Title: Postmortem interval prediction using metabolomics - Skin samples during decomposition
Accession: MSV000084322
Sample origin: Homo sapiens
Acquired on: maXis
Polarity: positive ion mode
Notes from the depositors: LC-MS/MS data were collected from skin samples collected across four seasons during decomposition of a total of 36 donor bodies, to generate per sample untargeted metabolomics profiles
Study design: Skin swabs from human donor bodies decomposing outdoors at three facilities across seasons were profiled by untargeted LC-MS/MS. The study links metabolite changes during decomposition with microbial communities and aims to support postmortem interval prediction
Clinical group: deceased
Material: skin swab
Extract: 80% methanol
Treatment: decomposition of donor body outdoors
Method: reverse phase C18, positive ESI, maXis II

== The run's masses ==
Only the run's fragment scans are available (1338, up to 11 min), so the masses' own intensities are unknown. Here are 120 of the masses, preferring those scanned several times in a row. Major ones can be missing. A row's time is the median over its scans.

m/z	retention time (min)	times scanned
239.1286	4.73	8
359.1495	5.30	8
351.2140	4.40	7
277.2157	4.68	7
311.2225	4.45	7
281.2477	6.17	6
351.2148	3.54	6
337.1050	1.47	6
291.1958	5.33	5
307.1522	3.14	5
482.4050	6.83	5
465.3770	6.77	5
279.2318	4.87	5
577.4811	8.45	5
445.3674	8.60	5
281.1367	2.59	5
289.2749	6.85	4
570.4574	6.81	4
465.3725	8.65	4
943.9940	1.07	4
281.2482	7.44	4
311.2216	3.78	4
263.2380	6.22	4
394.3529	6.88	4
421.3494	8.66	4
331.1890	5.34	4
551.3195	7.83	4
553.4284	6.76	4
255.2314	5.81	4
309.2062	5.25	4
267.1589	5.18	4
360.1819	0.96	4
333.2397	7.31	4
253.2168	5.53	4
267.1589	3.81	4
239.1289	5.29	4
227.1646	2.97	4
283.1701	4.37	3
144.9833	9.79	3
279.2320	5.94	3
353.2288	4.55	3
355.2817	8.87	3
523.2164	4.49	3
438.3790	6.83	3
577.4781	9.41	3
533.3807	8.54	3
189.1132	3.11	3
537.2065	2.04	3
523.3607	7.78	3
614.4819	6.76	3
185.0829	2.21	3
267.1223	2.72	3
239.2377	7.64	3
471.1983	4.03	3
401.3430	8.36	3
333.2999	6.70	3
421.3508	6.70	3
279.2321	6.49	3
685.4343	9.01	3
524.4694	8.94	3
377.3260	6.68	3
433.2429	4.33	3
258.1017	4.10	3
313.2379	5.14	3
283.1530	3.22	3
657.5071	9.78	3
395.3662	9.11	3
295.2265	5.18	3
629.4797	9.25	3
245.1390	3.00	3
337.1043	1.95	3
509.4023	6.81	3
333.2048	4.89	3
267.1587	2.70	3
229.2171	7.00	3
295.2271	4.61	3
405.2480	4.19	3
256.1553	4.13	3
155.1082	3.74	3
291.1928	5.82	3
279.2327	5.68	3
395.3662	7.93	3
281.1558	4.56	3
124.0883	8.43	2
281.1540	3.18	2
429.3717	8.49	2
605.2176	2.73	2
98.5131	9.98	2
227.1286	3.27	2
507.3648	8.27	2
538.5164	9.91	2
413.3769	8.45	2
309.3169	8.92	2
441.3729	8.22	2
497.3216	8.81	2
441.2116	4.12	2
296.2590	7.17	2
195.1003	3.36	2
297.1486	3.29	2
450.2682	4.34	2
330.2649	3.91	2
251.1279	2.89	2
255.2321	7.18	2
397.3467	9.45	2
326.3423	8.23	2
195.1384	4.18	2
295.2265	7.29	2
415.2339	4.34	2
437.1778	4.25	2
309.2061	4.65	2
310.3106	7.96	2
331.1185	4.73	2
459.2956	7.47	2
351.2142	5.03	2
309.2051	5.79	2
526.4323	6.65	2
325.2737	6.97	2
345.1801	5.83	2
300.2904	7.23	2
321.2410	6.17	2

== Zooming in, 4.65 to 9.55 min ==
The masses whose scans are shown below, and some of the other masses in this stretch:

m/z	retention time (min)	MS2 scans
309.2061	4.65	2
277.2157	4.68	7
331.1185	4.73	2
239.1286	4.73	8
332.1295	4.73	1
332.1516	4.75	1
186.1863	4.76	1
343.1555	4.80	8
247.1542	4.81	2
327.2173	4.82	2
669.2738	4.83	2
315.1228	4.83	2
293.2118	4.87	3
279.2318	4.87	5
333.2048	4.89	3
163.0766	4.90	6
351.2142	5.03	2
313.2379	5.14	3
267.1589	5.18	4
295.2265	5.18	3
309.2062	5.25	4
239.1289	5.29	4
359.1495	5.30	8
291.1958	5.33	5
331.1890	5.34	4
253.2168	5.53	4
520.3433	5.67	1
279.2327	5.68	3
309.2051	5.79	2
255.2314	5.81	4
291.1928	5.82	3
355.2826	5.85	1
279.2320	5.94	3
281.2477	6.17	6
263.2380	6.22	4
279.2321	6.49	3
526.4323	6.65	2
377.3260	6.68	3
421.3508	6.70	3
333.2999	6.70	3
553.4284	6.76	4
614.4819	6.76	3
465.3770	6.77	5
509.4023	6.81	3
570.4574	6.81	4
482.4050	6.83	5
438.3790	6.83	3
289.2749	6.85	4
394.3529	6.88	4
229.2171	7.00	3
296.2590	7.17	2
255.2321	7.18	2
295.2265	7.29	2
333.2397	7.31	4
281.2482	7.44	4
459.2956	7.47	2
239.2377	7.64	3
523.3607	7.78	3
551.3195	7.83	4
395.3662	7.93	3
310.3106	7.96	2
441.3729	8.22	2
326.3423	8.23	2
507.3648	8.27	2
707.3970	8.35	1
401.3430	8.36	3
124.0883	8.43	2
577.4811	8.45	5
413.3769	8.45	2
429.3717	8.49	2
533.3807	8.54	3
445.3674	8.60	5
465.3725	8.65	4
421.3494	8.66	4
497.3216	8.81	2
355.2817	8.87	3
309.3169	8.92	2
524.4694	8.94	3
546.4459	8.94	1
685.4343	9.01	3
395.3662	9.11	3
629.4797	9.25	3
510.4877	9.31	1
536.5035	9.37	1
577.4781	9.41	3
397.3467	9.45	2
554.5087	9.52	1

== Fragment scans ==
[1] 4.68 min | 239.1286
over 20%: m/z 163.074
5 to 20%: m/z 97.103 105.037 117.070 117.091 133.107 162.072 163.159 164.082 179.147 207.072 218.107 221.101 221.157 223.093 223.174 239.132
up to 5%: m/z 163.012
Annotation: C13H19O4+; most likely C13H18O4 as [M+H]+. No structure assigned. A better scan would help confirm this.
Annotated peaks:
163.074: C10H11O2+ loss of C3H8O2
117.091: C6H13O2+ loss of C7H6O2
117.070: C9H9+ loss of C4H10O4
Candidates for C13H18O4 [M+H]+, with the chance of each:
1-(2-hydroxypropoxy)propan-2-yl benzoate, CC(O)COCC(C)OC(=O)c1ccccc1: 0.30
1-(1-hydroxypropan-2-yloxy)propan-2-yl benzoate, CC(CO)OCC(C)OC(=O)c1ccccc1: 0.07
none of these: 0.63

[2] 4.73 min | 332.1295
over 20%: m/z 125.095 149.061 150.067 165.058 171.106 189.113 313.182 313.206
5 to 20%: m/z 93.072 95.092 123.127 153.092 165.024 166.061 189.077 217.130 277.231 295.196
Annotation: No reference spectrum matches. No confident formula.

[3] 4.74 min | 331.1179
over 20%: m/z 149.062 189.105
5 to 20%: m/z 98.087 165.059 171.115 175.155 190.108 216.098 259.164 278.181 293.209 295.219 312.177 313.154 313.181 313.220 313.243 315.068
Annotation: C18H19O6+; most likely C18H18O6 as [M+H]+. No structure assigned. Class: Benzene and substituted derivatives. A better scan would help confirm this.
Annotated peaks:
149.062: C9H9O2+ loss of C9H10O4
Candidates for C18H18O6 [M+H]+, with the chance of each:
O=C(OCCOCCOC(=O)c1ccc(O)cc1)c1ccccc1 (in silico): 0.07
O=C(OCCOCCOC(=O)c1ccccc1O)c1ccccc1 (in silico): 0.04
none of these: 0.89

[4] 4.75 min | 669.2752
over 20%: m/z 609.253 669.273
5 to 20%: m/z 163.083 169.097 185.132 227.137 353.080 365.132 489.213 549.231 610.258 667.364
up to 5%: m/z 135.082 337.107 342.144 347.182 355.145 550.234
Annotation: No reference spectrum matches. No confident formula. Precursor loses C2H4O2 to 609.253, C6H12O6 to 489.213.

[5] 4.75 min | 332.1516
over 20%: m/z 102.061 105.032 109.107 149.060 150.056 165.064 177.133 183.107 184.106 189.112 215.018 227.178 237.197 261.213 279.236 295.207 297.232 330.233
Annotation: Ion formula probably C18H22NO5+. A better scan would help confirm this. Some main peaks are unassigned, so the spectrum may be mixed.

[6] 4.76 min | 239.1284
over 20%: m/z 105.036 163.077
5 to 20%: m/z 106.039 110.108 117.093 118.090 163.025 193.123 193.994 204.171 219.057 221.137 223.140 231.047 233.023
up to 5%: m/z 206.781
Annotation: The ion is C13H19O4+. A better scan would help confirm this.

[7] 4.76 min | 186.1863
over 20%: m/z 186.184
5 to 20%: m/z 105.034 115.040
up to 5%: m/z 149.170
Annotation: Ion formula probably C11H24NO+. A better scan would help confirm this.

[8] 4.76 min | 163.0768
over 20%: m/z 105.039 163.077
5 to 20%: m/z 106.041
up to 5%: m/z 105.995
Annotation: The ion is C10H11O2+. A better scan would help confirm this.

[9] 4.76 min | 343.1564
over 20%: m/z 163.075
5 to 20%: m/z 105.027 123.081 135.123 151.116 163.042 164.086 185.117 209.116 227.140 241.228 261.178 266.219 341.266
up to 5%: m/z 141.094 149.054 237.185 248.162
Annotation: [M+H]+ of C20H22O5; best candidate, uncertain: Di(propylene glycol) dibenzoate, CC(COCC(C)OC(=O)c1ccccc1)OC(=O)c1ccccc1. A better scan would help confirm this.
Annotated peaks:
209.116: C12H17O3+ loss of C8H6O2
185.117: C10H17O3+ loss of C10H6O2
163.075: C10H11O2+ loss of C10H12O3
123.081: C8H11O+
Candidates for C20H22O5 [M+H]+, with the chance of each:
Di(propylene glycol) dibenzoate, CC(COCC(C)OC(=O)c1ccccc1)OC(=O)c1ccccc1: 0.53
2-(2-benzoyloxypropoxy)propyl benzoate, CC(COC(=O)c1ccccc1)OCC(C)OC(=O)c1ccccc1: 0.07
3-(3-benzoyloxypropoxy)propyl benzoate, O=C(OCCCOCCCOC(=O)c1ccccc1)c1ccccc1: 0.05
none of these: 0.35

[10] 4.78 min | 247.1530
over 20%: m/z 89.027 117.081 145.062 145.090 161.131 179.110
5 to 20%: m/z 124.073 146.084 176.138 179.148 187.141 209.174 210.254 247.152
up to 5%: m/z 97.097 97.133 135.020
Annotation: The ion is C12H23O5+. A better scan would help confirm this. Some main peaks are unassigned, so the spectrum may be mixed.

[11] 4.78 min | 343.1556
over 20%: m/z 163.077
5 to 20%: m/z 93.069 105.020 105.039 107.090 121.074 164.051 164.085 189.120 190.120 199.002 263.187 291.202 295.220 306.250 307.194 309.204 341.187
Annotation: [M+H]+ of C20H22O5; best candidate, uncertain: Di(propylene glycol) dibenzoate, CC(COCC(C)OC(=O)c1ccccc1)OC(=O)c1ccccc1.
Annotated peaks:
163.077: C10H11O2+ loss of C10H12O3
105.020: C3H5O4+
93.069: C7H9+
Candidates for C20H22O5 [M+H]+, with the chance of each:
Di(propylene glycol) dibenzoate, CC(COCC(C)OC(=O)c1ccccc1)OC(=O)c1ccccc1: 0.60
none of these: 0.40

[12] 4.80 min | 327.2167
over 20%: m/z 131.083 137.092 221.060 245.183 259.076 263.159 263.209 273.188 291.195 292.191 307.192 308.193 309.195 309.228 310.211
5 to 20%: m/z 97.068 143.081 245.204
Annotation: Ion formula probably C18H31O5+. A better scan would help confirm this. Some main peaks are unassigned, so the spectrum may be mixed.

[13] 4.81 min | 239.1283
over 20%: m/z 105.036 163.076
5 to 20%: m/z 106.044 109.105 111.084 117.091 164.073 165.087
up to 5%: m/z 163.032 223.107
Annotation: C13H19O4+; most likely C13H18O4 as [M+H]+. No structure assigned. Class: Benzene and substituted derivatives. A better scan would help confirm this.
Annotated peaks:
163.076: C10H11O2+ loss of C3H8O2
117.091: C6H13O2+ loss of C7H6O2

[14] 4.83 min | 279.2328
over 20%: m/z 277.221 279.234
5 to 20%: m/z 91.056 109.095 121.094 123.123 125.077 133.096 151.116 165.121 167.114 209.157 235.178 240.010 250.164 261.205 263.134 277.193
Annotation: The ion is C18H31O2+. A better scan would help confirm this. Some main peaks are unassigned, so the spectrum may be mixed.

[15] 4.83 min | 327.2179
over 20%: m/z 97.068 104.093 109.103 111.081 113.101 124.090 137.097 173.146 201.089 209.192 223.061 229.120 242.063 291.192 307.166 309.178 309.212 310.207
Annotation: Ion formula probably C18H31O5+. A better scan would help confirm this. Some main peaks are unassigned, so the spectrum may be mixed.

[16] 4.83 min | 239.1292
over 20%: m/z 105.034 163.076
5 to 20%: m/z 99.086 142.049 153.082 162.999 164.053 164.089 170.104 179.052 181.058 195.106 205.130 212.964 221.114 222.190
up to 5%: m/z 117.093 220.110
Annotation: C13H19O4+; most likely C13H18O4 as [M+H]+. No structure assigned. Class: Benzene and substituted derivatives. A better scan would help confirm this.
Annotated peaks:
163.076: C10H11O2+ loss of C3H8O2
117.093: C6H13O2+ loss of C7H6O2
105.034: C7H5O+ loss of C6H14O3

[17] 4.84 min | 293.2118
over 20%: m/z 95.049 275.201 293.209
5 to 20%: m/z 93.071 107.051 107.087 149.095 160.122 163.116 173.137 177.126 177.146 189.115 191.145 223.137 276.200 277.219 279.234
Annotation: Ion formula probably C18H29O3+.

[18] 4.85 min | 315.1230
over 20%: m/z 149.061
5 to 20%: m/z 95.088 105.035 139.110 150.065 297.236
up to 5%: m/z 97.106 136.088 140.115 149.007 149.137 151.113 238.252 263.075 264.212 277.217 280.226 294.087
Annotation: [M+H]+ of C18H18O5; a weak lead is Diethylene glycol dibenzoate, O=C(OCCOCCOC(=O)c1ccccc1)c1ccccc1 or something close to it.
Annotated peaks:
151.113: C10H15O+ loss of C8H4O4
149.061: C9H9O2+ loss of C9H10O3
105.035: C7H5O+
Candidates for C18H18O5 [M+H]+, with the chance of each:
Diethylene glycol dibenzoate, O=C(OCCOCCOC(=O)c1ccccc1)c1ccccc1: 0.43
none of these: 0.57

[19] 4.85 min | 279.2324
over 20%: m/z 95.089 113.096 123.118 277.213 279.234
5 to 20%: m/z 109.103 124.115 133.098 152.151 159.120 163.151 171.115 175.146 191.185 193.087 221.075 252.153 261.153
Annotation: Ion formula probably C18H31O2+. A better scan would help confirm this. Some main peaks are unassigned, so the spectrum may be mixed.

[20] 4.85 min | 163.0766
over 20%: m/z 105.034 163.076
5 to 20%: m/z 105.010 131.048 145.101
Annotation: Ion formula probably C10H11O2+. A better scan would help confirm this.
Annotated peaks:
163.076: C10H11O2+ precursor
131.048: C9H7O+ loss of CH4O
105.034: C7H5O+ loss of C3H6O
Candidates for C10H10O2 [M+H]+, with the chance of each:
Benzoylacetone, CC(=O)CC(=O)c1ccccc1: 0.13
3-methoxy-1-phenylprop-2-en-1-one, COC=CC(=O)c1ccccc1: 0.04
none of these: 0.83

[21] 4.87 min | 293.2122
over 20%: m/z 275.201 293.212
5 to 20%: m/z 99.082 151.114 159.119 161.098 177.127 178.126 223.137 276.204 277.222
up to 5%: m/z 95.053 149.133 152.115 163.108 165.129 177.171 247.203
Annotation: Ion formula probably C18H29O3+.

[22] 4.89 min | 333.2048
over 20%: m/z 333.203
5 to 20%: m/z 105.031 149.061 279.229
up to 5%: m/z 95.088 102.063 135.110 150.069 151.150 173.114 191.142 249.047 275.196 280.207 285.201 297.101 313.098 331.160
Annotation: Ion formula probably C20H29O4+. A better scan would help confirm this.
Annotated peaks:
333.203: C20H29O4+ precursor
191.142: C13H19O+ loss of C7H10O3
149.061: C9H9O2+ loss of C11H20O2

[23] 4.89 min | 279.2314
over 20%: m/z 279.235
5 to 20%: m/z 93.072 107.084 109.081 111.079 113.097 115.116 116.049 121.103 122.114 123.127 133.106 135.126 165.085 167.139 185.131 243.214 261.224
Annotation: Ion formula probably C18H31O2+.

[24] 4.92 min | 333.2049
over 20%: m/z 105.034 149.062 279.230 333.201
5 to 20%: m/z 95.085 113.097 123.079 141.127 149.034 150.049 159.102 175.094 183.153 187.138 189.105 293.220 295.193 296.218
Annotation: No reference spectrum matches. No confident formula.

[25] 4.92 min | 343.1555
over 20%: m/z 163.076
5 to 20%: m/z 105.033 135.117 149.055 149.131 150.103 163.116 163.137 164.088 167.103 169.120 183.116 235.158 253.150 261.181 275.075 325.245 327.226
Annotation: [M+H]+ of C20H22O5; a weak lead is Di(propylene glycol) dibenzoate, CC(COCC(C)OC(=O)c1ccccc1)OC(=O)c1ccccc1 or something close to it.
Annotated peaks:
183.116: C14H15+ loss of C6H8O5
163.076: C10H11O2+ loss of C10H12O3
149.131: C11H17+ loss of C9H6O5
135.117: C10H15+
105.033: C7H5O+
Candidates for C20H22O5 [M+H]+, with the chance of each:
Di(propylene glycol) dibenzoate, CC(COCC(C)OC(=O)c1ccccc1)OC(=O)c1ccccc1: 0.43
none of these: 0.57

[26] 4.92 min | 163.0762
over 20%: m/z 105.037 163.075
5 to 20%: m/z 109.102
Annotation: The ion is C10H11O2+. A better scan would help confirm this.

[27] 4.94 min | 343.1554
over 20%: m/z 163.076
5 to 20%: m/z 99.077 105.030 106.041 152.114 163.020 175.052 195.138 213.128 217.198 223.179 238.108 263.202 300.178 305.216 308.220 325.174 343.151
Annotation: [M+H]+ of C20H22O5; probably Di(propylene glycol) dibenzoate, CC(COCC(C)OC(=O)c1ccccc1)OC(=O)c1ccccc1 or a near isomer.
Annotated peaks:
343.151: C20H23O5+ precursor
213.128: C15H17O+ loss of C5H6O4
195.138: C12H19O2+ loss of C8H4O3
163.076: C10H11O2+ loss of C10H12O3
Candidates for C20H22O5 [M+H]+, with the chance of each:
Di(propylene glycol) dibenzoate, CC(COCC(C)OC(=O)c1ccccc1)OC(=O)c1ccccc1: 0.43
none of these: 0.57

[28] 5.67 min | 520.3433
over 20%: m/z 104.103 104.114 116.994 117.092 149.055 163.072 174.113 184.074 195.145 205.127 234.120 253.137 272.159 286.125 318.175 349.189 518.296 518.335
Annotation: Ion formula probably C26H51NO7P+. A better scan would help confirm this.

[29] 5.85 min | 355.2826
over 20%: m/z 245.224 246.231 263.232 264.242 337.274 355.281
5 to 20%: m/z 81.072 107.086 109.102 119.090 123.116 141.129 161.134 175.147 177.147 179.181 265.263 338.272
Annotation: The ion is C21H39O4+.
Annotated peaks:
355.281: C21H39O4+ precursor
337.274: C21H37O3+ loss of H2O
245.224: C18H29+
179.181: C13H23+ loss of C8H16O4
177.147: C9H21O3+ loss of C12H18O
175.147: C13H19+
161.134: C12H17+
141.129: C9H17O+
123.116: C9H15+
109.102: C8H13+
107.086: C8H11+

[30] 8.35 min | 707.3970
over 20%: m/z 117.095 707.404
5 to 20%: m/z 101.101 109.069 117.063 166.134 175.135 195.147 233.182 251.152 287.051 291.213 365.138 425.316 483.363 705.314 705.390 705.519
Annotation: Ion C41H49F2N8O+; neutral C41H48F2N8O, RDBE 21; structure open.
Annotated peaks:
707.404: C41H49F2N8O+ precursor
365.138: C23H17N4O+
175.135: C7H16FN4+

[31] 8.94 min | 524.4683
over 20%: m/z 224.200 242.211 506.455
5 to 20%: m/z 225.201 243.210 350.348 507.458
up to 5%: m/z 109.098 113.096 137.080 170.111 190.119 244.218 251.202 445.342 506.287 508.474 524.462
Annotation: The ion is C32H62NO4+.
Annotated peaks:
524.462: C32H62NO4+ precursor
506.455: C32H60NO3+ loss of H2O
243.210: C18H27+
242.211: C14H28NO2+
224.200: C14H26NO+

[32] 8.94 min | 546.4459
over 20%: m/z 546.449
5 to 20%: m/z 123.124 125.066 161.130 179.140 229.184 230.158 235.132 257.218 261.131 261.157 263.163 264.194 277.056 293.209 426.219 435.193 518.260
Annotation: The ion is C32H61NNaO4+. Another ion of the same compound would help confirm this.
Annotated peaks:
546.449: C32H61NNaO4+ precursor
179.140: C10H20NaO+

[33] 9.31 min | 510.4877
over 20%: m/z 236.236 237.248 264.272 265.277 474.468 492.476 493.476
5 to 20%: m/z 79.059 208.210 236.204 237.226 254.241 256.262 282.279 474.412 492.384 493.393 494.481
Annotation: Lipid: Cer 32:1;O2 (C32H63NO3, [M+H]+).
Annotated peaks:
492.476: C32H62NO2+ loss of H2O
474.468: C32H60NO+ loss of 2 H2O
282.279: C18H36NO+
256.262: C16H34NO+
236.236: C16H30N+

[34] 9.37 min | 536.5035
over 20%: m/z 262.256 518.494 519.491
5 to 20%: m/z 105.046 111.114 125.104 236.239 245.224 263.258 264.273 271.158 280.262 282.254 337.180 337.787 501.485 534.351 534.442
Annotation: C34H66NO3+; most likely C34H65NO3 as [M+H]+. No structure assigned. Class: Sphingolipids.
Annotated peaks:
518.494: C34H64NO2+ loss of H2O
280.262: C18H34NO+
262.256: C18H32N+
245.224: C18H29+
236.239: C16H30N+

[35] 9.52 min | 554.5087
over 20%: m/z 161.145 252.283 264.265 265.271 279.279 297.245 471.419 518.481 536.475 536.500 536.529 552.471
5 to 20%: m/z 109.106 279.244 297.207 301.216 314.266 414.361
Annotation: Ion formula probably C34H68NO4+. A better scan would help confirm this. Some main peaks are unassigned, so the spectrum may be mixed.

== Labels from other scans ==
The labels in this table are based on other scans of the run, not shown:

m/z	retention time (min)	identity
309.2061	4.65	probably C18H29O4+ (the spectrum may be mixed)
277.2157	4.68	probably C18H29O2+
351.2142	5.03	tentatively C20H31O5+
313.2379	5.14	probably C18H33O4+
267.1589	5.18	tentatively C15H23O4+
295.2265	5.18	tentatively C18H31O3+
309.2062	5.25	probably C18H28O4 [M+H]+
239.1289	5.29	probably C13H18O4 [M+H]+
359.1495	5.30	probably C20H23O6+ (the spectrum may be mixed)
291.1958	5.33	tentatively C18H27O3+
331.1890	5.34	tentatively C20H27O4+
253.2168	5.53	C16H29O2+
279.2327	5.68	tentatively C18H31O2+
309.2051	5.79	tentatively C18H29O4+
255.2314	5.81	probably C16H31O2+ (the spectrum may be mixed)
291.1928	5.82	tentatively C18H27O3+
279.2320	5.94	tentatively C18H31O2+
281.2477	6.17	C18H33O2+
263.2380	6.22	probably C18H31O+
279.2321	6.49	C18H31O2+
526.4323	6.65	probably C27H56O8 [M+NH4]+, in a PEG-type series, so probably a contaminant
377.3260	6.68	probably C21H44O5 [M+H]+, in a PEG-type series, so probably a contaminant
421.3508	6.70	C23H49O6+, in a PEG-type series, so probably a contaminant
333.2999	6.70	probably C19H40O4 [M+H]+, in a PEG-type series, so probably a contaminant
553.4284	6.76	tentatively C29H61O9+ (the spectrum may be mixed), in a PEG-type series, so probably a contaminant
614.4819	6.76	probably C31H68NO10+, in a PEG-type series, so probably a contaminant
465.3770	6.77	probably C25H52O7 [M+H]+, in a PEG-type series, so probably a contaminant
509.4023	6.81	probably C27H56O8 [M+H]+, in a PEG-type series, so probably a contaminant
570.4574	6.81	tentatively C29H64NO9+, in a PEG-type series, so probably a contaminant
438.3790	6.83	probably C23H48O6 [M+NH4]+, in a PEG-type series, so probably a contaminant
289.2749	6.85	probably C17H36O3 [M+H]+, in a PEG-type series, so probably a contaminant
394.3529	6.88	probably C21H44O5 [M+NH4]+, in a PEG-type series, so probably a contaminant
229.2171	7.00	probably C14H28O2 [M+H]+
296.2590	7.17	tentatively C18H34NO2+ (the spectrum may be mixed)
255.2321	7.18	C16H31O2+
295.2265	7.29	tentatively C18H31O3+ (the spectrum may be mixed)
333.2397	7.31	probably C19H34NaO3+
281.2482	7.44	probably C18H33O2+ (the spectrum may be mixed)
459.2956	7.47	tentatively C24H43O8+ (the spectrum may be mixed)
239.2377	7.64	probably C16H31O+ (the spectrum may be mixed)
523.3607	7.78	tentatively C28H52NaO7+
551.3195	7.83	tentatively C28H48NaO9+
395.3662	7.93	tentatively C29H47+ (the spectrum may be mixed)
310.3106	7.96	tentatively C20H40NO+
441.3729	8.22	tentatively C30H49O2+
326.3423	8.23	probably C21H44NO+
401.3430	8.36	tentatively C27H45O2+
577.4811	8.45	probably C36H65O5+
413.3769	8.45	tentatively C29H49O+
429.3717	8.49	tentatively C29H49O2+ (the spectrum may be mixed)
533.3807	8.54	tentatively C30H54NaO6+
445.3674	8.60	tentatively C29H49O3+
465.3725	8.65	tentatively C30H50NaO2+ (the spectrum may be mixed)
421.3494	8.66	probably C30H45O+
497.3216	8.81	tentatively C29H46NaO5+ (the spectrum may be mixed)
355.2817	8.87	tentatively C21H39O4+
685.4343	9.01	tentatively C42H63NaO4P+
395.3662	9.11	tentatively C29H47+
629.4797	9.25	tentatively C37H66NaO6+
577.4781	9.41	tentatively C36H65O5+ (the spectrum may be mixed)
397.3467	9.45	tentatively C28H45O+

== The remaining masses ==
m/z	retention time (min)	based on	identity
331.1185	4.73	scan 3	probably C18H18O6 [M+H]+
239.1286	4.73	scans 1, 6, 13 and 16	probably C13H18O4 [M+H]+
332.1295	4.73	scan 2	not assigned
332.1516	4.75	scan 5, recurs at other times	tentatively C18H22NO5+ (the spectrum may be mixed) (perhaps background, or a peak's tail)
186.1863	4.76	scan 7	tentatively C11H24NO+
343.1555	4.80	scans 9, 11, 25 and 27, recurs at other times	likely Di(propylene glycol) dibenzoate or an isomer, C20H22O5 [M+H]+, usually a lab contaminant (perhaps background, or a peak's tail)
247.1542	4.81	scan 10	probably C12H23O5+ (the spectrum may be mixed)
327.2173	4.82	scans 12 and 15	tentatively C18H31O5+ (the spectrum may be mixed)
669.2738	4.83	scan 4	not assigned
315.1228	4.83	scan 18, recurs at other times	tentatively Diethylene glycol dibenzoate or an isomer, C18H18O5 [M+H]+, usually a lab contaminant (perhaps background, or a peak's tail)
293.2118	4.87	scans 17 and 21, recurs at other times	tentatively C18H29O3+ (perhaps background, or a peak's tail)
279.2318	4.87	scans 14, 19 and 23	probably C18H31O2+ (the spectrum may be mixed)
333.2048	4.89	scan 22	tentatively C20H29O4+
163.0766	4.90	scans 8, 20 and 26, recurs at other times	probably C10H11O2+ (perhaps background, or a peak's tail)
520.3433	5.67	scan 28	tentatively C26H51NO7P+
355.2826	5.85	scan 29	C21H39O4+
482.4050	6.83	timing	probably [M+NH4]+ of the molecule that gives 465.3770 (C25H52O7), in a PEG-type series, so probably a contaminant
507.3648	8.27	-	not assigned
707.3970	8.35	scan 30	C41H49F2N8O+
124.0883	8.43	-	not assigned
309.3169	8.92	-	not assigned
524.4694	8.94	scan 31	C32H62NO4+
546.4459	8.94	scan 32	probably C32H61NNaO4+
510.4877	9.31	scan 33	Cer 32:1;O2, C32H63NO3 [M+H]+
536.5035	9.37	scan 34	probably C34H65NO3 [M+H]+
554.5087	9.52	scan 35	tentatively C34H68NO4+ (the spectrum may be mixed)

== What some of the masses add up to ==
- At 6.77 min, 2 masses probably come from one molecule, C25H52O7, in a PEG-type series, so probably a contaminant: 465.3770 [M+H]+ and 482.4050 [M+NH4]+.